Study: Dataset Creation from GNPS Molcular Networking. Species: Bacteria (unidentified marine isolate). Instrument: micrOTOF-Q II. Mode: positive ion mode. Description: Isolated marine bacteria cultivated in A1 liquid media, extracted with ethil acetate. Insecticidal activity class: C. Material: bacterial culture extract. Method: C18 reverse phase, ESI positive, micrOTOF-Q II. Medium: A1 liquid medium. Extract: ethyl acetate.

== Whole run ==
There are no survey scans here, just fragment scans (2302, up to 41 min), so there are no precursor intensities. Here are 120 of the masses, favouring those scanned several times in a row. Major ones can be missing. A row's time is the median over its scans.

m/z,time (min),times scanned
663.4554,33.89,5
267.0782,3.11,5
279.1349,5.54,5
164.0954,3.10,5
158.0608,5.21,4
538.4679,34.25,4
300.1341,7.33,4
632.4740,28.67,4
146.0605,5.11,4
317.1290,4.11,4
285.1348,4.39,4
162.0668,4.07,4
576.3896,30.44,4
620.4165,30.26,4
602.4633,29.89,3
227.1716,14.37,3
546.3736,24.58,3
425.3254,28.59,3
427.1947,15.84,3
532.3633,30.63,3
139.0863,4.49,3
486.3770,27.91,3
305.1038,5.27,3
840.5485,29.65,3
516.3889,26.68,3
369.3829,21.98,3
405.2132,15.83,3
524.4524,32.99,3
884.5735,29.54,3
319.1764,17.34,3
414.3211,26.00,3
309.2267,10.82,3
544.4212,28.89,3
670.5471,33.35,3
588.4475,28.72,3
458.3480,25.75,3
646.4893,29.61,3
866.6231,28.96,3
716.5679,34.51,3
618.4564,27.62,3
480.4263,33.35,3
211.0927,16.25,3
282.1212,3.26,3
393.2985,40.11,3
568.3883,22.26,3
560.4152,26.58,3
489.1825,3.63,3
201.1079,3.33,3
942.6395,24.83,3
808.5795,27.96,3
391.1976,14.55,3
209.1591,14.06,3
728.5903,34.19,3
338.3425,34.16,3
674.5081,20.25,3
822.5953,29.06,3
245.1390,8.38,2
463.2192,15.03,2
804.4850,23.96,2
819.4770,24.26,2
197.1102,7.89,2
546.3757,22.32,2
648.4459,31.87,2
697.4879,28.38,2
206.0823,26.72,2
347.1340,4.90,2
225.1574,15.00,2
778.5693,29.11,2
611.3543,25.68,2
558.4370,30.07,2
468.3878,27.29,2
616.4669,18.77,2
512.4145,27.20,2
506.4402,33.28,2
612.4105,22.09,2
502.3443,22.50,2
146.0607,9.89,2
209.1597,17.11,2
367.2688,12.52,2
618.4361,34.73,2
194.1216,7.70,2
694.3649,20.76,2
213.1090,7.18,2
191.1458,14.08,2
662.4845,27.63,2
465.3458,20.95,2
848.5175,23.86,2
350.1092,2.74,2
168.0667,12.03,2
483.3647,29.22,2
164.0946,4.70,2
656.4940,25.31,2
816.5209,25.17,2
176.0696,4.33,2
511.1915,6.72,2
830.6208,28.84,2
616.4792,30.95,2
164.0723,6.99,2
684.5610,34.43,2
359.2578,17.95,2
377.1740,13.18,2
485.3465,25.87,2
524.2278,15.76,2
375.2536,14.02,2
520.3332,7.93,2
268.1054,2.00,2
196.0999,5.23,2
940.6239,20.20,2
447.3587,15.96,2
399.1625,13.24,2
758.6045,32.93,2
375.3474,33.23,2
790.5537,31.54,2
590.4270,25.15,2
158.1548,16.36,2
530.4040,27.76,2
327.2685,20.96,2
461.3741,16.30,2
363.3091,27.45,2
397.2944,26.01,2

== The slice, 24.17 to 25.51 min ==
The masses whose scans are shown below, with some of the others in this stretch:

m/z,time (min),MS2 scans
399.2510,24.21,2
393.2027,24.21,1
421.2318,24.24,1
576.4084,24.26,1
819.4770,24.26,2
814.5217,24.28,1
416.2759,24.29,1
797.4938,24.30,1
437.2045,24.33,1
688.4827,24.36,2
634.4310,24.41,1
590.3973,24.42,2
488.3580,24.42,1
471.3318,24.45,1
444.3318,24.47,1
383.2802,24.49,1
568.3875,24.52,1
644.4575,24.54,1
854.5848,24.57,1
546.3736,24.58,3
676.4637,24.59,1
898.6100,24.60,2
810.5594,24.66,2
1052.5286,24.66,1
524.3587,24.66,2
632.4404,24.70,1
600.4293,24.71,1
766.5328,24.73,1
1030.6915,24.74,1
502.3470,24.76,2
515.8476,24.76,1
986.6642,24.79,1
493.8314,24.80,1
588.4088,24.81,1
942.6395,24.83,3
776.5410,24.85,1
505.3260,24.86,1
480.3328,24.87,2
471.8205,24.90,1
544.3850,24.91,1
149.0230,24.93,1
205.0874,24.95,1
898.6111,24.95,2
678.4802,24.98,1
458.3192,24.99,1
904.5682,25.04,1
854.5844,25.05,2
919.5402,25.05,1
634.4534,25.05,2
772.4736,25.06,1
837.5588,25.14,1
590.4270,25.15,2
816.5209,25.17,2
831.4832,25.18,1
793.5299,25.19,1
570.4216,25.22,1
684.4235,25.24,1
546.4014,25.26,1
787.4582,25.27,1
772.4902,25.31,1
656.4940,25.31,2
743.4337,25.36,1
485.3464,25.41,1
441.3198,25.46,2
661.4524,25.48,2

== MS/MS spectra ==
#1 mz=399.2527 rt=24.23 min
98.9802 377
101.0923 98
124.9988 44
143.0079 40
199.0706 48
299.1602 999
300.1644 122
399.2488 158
Tentatively Tri(butoxyethyl)phosphate, CCCCOCCOP(=O)(OCCOCCCC)OCCOCCCC (C18H39O7P, [M+H]+). (p = 0.61). Class: Organic phosphoric acids and derivatives.
Fragment ions:
  124.9988 C2H6O4P+
  143.0079 C2H8O5P+
  199.0706 C6H16O5P+
  299.1602 C12H28O6P+ (loss of C6H12O)
  399.2488 precursor
Structure candidates for C18H39O7P [M+H]+, most likely first:
  Tri(butoxyethyl)phosphate, CCCCOCCOP(=O)(OCCOCCCC)OCCOCCCC 0.73
  tris[1-(2-methylpropoxy)ethyl] phosphate, CC(C)COC(C)OP(=O)(OC(C)OCC(C)C)OC(C)OCC(C)C 0.08
  tris(1-propoxypropyl) phosphate, CCCOC(CC)OP(=O)(OC(CC)OCCC)OC(CC)OCCC 0.04
  other 0.15

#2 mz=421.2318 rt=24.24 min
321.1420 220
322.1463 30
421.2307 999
Comes out with scan 1, and the two masses fit one molecule, C18H39O7P, as [M+H]+ there and [M+Na]+ here. Tentatively Tri(butoxyethyl)phosphate, CCCCOCCOP(=O)(OCCOCCCC)OCCOCCCC (C18H39O7P, [M+Na]+). (p = 0.57). Class: Organic phosphoric acids and derivatives. Another ion of the same compound would help confirm this.
Fragment ions:
  321.1420 C12H27NaO6P+ (loss of C6H12O)
  421.2307 precursor

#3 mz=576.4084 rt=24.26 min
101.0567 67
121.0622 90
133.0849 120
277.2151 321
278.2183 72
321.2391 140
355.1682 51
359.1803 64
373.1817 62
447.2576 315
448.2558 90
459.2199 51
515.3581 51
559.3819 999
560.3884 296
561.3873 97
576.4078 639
Tentatively Anapoe-X-114, CC(C)(C)CC(C)(C)c1ccc(OCCOCCOCCOCCOCCOCCOCCOCCO)cc1 (C30H54O9, [M+NH4]+). (p = 0.61).
Fragment ions:
  133.0849 C6H13O3+
  277.2151 C18H29O2+
  447.2576 C22H39O9+ (loss of C8H19N)
  448.2558 C21H38NO9+ (loss of C9H20)
  515.3581 C28H51O8+ (loss of C2H7NO)
  559.3819 C30H55O9+ (loss of NH3)
  576.4078 precursor
Structure candidates for C30H54O9 [M+NH4]+, most likely first:
  Anapoe-X-114, CC(C)(C)CC(C)(C)c1ccc(OCCOCCOCCOCCOCCOCCOCCOCCO)cc1 0.61
  other 0.39

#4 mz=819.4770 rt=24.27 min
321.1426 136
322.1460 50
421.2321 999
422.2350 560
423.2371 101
Comes out with scan 1, and together they fit one molecule, C18H39O7P, as [M+H]+ there and [2M+Na]+ here. So this ion is probably C36H78NaO14P2+.

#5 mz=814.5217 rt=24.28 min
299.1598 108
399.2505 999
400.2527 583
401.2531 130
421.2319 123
Comes out with scan 1, and the two masses fit one molecule, C18H39O7P, as [M+H]+ there and [2M+NH4]+ here. Tentatively Tri(butoxyethyl)phosphate, CCCCOCCOP(=O)(OCCOCCCC)OCCOCCCC (C18H39O7P, [2M+NH4]+). Another ion of the same compound would help confirm this. (p = 0.57)

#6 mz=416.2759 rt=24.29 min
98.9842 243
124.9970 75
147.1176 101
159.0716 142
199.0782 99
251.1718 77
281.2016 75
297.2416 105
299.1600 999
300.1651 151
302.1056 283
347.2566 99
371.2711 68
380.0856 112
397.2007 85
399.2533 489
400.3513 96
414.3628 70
Appears at about the same time as scan 1, and together they fit one molecule, C18H39O7P, as [M+H]+ there and [M+NH4]+ here. Tentatively Tri(butoxyethyl)phosphate, CCCCOCCOP(=O)(OCCOCCCC)OCCOCCCC (C18H39O7P, [M+NH4]+). (p = 0.61).
Fragment ions:
  98.9842 H4O4P+
  147.1176 C11H15+
  299.1600 C12H28O6P+ (loss of C6H15NO)
  399.2533 C18H40O7P+ (loss of NH3)
Structure candidates for C18H39O7P [M+NH4]+, most likely first:
  Tri(butoxyethyl)phosphate, CCCCOCCOP(=O)(OCCOCCCC)OCCOCCCC 0.61
  other 0.39

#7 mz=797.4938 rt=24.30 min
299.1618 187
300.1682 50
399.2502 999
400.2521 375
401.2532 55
Tentatively Tri(butoxyethyl)phosphate, CCCCOCCOP(=O)(OCCOCCCC)OCCOCCCC (C18H39O7P, [2M+H]+). (p = 0.53) Class: Organic phosphoric acids and derivatives. Another ion of the same compound would help confirm this.

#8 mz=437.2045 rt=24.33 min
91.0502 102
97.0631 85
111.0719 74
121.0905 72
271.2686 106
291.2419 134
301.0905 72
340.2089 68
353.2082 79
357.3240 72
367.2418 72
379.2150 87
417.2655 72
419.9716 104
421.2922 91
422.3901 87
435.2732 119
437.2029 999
Appears at about the same time as scan 7, and together they fit one molecule, C18H39O7P, as [2M+H]+ there and [M+K]+ here. So this ion is probably C18H39KO7P+.

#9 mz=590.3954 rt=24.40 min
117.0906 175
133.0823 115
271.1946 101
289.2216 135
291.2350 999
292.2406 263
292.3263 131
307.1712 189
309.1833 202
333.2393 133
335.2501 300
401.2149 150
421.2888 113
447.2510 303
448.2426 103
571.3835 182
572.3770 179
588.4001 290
Losses from the precursor: H2O to 572.3770. No confident formula. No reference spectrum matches.

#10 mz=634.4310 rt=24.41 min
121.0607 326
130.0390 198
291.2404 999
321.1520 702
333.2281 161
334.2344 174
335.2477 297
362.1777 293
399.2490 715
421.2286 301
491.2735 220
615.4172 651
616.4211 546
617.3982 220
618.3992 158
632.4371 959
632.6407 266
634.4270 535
Losses from the precursor: NH3 to 617.3982, H2O to 616.4211. No confident formula. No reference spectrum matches.

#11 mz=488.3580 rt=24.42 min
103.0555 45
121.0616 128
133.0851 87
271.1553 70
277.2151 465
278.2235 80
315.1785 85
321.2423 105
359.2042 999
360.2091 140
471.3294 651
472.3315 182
Likely CC(C)(C)CC(C)(C)c1ccc(OCCOCCOCCOCCOCCOCCO)cc1 (C26H46O7, [M+NH4]+). (p = 0.72).
Fragment ions:
  103.0555 C8H7+
  271.1553 C14H23O5+
  315.1785 C16H27O6+ (loss of C10H23NO)
  359.2042 C18H31O7+ (loss of C8H19N)
  471.3294 C26H47O7+ (loss of NH3)
Structure candidates for C26H46O7 [M+NH4]+, most likely first:
  CC(C)(C)CC(C)(C)c1ccc(OCCOCCOCCOCCOCCOCCO)cc1 0.72
  other 0.28

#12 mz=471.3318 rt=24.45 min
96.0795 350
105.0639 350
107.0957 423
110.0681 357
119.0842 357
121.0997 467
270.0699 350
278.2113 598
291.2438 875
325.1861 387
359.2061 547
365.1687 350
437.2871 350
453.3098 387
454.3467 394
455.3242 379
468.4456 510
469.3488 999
Elutes with scan 11, and together they fit one molecule, C26H46O7, as [M+NH4]+ there and [M+H]+ here. So this ion is probably C26H47O7+.

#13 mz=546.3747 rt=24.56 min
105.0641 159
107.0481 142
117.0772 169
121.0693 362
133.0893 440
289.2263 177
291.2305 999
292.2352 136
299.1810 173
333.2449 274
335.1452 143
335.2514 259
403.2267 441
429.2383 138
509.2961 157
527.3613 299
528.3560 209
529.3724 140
Candidate ion formulas, none certain: C27H52N3O8+ 0.09. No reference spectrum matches.

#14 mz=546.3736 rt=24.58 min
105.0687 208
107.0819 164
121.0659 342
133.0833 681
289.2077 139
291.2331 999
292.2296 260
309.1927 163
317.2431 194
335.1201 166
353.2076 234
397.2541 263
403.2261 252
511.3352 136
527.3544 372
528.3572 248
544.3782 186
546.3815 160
Losses from the precursor: H2O to 528.3572, H2O + NH3 to 511.3352. Candidate ion formulas, none certain: C31H52N3O3S+ 0.29. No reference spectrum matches.

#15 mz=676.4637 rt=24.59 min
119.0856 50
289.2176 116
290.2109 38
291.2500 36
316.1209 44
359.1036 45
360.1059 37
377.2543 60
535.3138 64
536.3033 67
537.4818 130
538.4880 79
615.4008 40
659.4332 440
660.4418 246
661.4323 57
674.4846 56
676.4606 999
Losses from the precursor: NH3 to 659.4332. Candidate ion formulas, none certain: C35H66NO11+ 0.43. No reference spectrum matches.

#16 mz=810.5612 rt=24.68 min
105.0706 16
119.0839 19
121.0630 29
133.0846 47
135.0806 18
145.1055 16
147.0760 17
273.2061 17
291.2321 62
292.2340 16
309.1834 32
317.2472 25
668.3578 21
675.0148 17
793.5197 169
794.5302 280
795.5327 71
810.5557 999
Tentative composition C41H80NO14+. (p = 0.89).
Fragment ions:
  105.0706 C8H9+
  119.0839 C9H11+
  121.0630 C8H9O+
  133.0846 C6H13O3+
  135.0806 C9H11O+
  273.2061 C15H29O4+
  291.2321 C19H31O2+
  309.1834 C21H25O2+
  317.2472 C21H33O2+
  793.5197 C41H77O14+ (loss of NH3)
  794.5302 C40H76NO14+ (loss of CH4)
  810.5557 precursor

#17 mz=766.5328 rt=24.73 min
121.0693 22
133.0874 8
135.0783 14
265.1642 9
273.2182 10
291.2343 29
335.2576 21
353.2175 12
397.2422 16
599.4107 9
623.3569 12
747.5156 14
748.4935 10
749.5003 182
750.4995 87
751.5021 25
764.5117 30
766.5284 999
Tentative composition C39H76NO13+. (p = 0.82).
Fragment ions:
  135.0783 C9H11O+
  265.1642 C12H25O6+
  273.2182 C19H29O+
  335.2576 C21H35O3+
  353.2175 C16H33O8+
  397.2422 C18H37O9+
  623.3569 C30H55O13+ (loss of C9H21N)
  749.5003 C39H73O13+ (loss of NH3)
  750.4995 C38H72NO13+ (loss of CH4)
  766.5284 precursor

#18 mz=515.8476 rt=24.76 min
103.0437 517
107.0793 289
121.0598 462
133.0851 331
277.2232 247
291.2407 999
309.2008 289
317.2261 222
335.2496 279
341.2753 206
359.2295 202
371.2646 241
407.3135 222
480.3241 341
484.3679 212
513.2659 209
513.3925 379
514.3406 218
Fragments with one fitting formula: 107.0793 C3H11N2O2+. No confident formula. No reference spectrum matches.

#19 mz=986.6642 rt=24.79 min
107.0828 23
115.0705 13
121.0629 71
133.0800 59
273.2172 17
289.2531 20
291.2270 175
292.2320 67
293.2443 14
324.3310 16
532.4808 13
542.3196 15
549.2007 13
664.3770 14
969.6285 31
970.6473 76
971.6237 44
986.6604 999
Losses from the precursor: NH3 to 969.6285. No confident formula. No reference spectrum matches.

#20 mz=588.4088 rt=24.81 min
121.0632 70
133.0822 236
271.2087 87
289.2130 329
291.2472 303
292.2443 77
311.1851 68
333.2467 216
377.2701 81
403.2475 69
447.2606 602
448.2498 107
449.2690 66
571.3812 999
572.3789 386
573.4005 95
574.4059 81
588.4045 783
Losses from the precursor: NH3 to 571.3812. No confident formula. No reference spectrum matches.

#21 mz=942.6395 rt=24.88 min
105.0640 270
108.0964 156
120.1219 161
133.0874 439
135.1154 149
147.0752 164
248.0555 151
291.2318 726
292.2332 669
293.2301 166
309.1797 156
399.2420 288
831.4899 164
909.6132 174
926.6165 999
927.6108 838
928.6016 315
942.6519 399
Fragments with one fitting formula: 105.0640 C3H9N2O2+. No confident formula. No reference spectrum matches.

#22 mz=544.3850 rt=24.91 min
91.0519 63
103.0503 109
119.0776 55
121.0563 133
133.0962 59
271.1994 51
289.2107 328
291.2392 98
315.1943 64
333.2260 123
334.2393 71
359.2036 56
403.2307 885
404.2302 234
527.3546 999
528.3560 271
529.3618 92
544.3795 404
Losses from the precursor: NH3 to 527.3546. No confident formula. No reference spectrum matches.

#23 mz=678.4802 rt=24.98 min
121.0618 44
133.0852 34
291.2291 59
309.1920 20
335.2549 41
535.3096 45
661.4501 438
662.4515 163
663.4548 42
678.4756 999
The ion is C35H68NO11+. (p = 0.96).
Fragment ions:
  133.0852 C6H13O3+
  291.2291 C19H31O2+
  335.2549 C21H35O3+
  535.3096 C26H47O11+ (loss of C9H21N)
  661.4501 C35H65O11+ (loss of NH3)
  678.4756 precursor

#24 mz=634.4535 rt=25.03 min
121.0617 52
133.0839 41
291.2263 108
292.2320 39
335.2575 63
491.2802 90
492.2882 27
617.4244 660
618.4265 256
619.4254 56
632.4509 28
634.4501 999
Tentatively Nonoxynol-9, CCCCCCCCCc1ccc(OCCOCCOCCOCCOCCOCCOCCOCCOCCO)cc1 (C33H60O10, [M+NH4]+). (p = 0.53).
Fragment ions:
  133.0839 C6H13O3+
  335.2575 C21H35O3+
  491.2802 C24H43O10+ (loss of C9H21N)
  617.4244 C33H61O10+ (loss of NH3)
  634.4501 precursor
Structure candidates for C33H60O10 [M+NH4]+, most likely first:
  Nonoxynol-9, CCCCCCCCCc1ccc(OCCOCCOCCOCCOCCOCCOCCOCCOCCO)cc1 0.53
  CCC(C)CCC(CC)c1ccc(OCCOCCOCCOCCOCCOCCOCCOCCOCCO)cc1 0.08
  CCC(C)CC(C)(CC)c1ccc(OCCOCCOCCOCCOCCOCCOCCOCCOCCO)cc1 0.07
  CCCCCCC(C)(C)c1ccc(OCCOCCOCCOCCOCCOCCOCCOCCOCCO)cc1 0.03
  other 0.29

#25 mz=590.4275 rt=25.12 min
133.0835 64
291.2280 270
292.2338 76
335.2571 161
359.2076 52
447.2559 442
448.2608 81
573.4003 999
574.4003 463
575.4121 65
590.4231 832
Tentative composition C31H60NO9+. (p = 0.57).
Fragment ions:
  291.2280 C19H31O2+
  359.2076 C18H31O7+
  447.2559 C22H39O9+ (loss of C9H21N)
  573.4003 C31H57O9+ (loss of NH3)
  590.4231 precursor
Structure candidates for C31H56O9 [M+NH4]+, most likely first:
  CCCCCCCCCc1ccc(OCCOCCOCCOCCOCCOCCOCCOCCO)cc1 0.13
  CCCCCCC(C)(C)c1ccc(OCCOCCOCCOCCOCCOCCOCCOCCO)cc1 0.07
  other 0.80

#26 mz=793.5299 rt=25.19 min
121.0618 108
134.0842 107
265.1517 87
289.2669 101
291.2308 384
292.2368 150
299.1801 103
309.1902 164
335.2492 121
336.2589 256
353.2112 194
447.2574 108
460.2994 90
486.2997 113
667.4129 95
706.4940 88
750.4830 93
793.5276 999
Tentative composition C41H77O14+. Another ion of the same compound would help confirm this. (p = 0.71).
Fragment ions:
  291.2308 C19H31O2+
  299.1801 C23H23+
  309.1902 C14H29O7+
  447.2574 C22H39O9+
  793.5276 precursor

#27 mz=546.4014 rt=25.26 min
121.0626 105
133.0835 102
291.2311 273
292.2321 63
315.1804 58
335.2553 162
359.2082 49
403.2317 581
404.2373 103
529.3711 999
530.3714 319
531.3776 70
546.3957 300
The ion is C29H56NO8+. (p = 0.92). Class: Benzene and substituted derivatives.
Fragment ions:
  121.0626 C8H9O+
  291.2311 C19H31O2+
  315.1804 C16H27O6+
  359.2082 C18H31O7+ (loss of C11H25NO)
  403.2317 C20H35O8+ (loss of C9H21N)
  529.3711 C29H53O8+ (loss of NH3)
  530.3714 C28H52NO8+ (loss of CH4)
  546.3957 precursor

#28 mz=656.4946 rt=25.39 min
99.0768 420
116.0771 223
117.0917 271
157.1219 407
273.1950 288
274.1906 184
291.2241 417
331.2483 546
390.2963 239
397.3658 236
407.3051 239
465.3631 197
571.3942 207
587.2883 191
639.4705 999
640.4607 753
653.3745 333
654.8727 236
Candidate ion formulas, none certain: C39H66N3O5+ 0.13. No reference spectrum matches.

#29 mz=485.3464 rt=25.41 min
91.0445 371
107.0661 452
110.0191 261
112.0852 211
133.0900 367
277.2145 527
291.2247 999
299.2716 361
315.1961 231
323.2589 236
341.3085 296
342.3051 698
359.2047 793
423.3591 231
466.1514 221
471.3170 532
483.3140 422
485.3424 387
Tentative composition C27H49O7+. Another ion of the same compound would help confirm this. Much of the strong signal is not assigned to this ion.

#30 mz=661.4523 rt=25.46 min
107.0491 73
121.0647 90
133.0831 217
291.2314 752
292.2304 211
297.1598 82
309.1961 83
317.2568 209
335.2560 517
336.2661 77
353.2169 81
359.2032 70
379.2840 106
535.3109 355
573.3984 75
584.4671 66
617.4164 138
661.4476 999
Tentative composition C35H65O11+. (p = 0.68).
Fragment ions:
  107.0491 C7H7O+
  121.0647 C8H9O+
  291.2314 C19H31O2+
  297.1598 C23H21+
  335.2560 C21H35O3+
  353.2169 C16H33O8+
  359.2032 C18H31O7+
  379.2840 C23H39O4+
  535.3109 C26H47O11+ (loss of C9H18)
  573.3984 C31H57O9+ (loss of C4H8O2)
  617.4164 C33H61O10+ (loss of C2H4O)
  661.4476 precursor
Structure candidates for C35H64O11 [M+H]+, most likely first:
  CCCCCCCCCc1ccc(OCCOCCOCCOCCOCCOCCOCCOCCOCCOCCO)cc1 0.38
  CCCCCCCCCc1ccccc1OCCOCCOCCOCCOCCOCCOCCOCCOCCOCCO 0.07
  other 0.55

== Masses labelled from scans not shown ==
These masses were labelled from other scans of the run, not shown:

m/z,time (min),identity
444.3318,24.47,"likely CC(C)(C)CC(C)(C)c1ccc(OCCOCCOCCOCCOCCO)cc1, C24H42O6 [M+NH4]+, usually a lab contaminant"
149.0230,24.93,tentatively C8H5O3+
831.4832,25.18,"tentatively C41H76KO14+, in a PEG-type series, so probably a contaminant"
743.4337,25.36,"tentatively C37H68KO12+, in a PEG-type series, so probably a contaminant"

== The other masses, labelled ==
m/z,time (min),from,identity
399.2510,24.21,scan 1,"tentatively Tri(butoxyethyl)phosphate, C18H39O7P [M+H]+, usually a lab contaminant"
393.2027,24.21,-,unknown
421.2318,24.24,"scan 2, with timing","probably [M+Na]+ of the molecule that gives 399.2510 (tentatively Tri(butoxyethyl)phosphate), usually a lab contaminant"
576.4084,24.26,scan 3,"tentatively Anapoe-X-114, C30H54O9 [M+NH4]+, usually a lab contaminant"
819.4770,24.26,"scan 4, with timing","probably [2M+Na]+ of the molecule that gives 399.2510 (tentatively Tri(butoxyethyl)phosphate), usually a lab contaminant"
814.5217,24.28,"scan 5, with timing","probably [2M+NH4]+ of the molecule that gives 399.2510 (tentatively Tri(butoxyethyl)phosphate), usually a lab contaminant"
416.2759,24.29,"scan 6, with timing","probably [M+NH4]+ of the molecule that gives 399.2510 (tentatively Tri(butoxyethyl)phosphate), usually a lab contaminant"
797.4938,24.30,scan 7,"tentatively Tri(butoxyethyl)phosphate, C18H39O7P [2M+H]+, usually a lab contaminant"
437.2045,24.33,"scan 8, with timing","probably [M+K]+ of the molecule that gives 797.4938 (tentatively Tri(butoxyethyl)phosphate), usually a lab contaminant"
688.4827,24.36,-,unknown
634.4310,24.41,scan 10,unknown
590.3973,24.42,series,"probably an ethoxylated polymer, in a series 44.026 Da apart in neutral mass"
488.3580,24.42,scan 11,"likely CC(C)(C)CC(C)(C)c1ccc(OCCOCCOCCOCCOCCOCCO)cc1, C26H46O7 [M+NH4]+, usually a lab contaminant"
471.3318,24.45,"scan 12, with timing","probably [M+H]+ of the molecule that gives 488.3580 (C26H46O7), usually a lab contaminant"
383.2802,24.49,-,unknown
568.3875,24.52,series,"probably an ethoxylated polymer, in a series 44.026 Da apart in neutral mass"
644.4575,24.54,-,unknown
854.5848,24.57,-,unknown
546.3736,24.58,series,"probably an ethoxylated polymer, in a series 44.026 Da apart in neutral mass"
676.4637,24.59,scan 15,unknown
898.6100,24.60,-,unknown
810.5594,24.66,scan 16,tentatively C41H80NO14+
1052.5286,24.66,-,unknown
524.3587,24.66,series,"probably an ethoxylated polymer, in a series 44.026 Da apart in neutral mass"
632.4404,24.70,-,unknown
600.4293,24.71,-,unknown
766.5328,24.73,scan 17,tentatively C39H76NO13+
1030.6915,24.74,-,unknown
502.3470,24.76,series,"probably an ethoxylated polymer, in a series 44.026 Da apart in neutral mass"
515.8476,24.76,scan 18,unknown
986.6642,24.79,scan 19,unknown
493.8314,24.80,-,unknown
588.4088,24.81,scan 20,unknown
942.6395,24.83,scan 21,unknown
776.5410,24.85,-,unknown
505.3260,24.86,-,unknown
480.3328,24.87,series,"probably an ethoxylated polymer, in a series 44.026 Da apart in neutral mass"
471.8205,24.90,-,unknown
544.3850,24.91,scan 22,unknown
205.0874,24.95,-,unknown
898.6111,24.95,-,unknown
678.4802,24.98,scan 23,"C35H68NO11+, in a PEG-type series, so probably a contaminant"
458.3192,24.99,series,"probably an ethoxylated polymer, in a series 44.026 Da apart in neutral mass"
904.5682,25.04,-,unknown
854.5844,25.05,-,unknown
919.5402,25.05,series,"probably an ethoxylated polymer, in a series 44.026 Da apart in neutral mass"
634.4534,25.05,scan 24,"tentatively Nonoxynol-9, C33H60O10 [M+NH4]+, usually a lab contaminant"
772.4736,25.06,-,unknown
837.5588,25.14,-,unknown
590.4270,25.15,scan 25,"tentatively C31H60NO9+, in a PEG-type series, so probably a contaminant"
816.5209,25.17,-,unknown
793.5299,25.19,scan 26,tentatively C41H77O14+
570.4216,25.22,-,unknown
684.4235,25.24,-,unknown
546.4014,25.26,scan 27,"C29H56NO8+, in a PEG-type series, so probably a contaminant"
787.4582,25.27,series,"probably an ethoxylated polymer, in a series 44.026 Da apart in neutral mass"
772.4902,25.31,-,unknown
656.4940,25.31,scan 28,unknown
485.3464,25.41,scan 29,"tentatively C27H49O7+ (the spectrum may be mixed), in a PEG-type series, so probably a contaminant"
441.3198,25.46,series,"probably an ethoxylated polymer, in a series 44.026 Da apart in neutral mass"
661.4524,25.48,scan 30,"tentatively C35H65O11+, in a PEG-type series, so probably a contaminant"

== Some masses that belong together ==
- At 24.21 min, 5 masses probably come from one molecule, tentatively Tri(butoxyethyl)phosphate (C18H39O7P), usually a lab contaminant: 399.2510 [M+H]+, 421.2318 [M+Na]+, 416.2759 [M+NH4]+, 819.4770 [2M+Na]+ and 814.5217 [2M+NH4]+.
- At 24.30 min, 2 masses probably come from one molecule, tentatively Tri(butoxyethyl)phosphate (C18H39O7P), usually a lab contaminant: 797.4938 [2M+H]+ and 437.2045 [M+K]+.
- At 24.42 min, 2 masses probably come from one molecule, likely CC(C)(C)CC(C)(C)c1ccc(OCCOCCOCCOCCOCCOCCO)cc1 (C26H46O7), usually a lab contaminant: 488.3580 [M+NH4]+ and 471.3318 [M+H]+.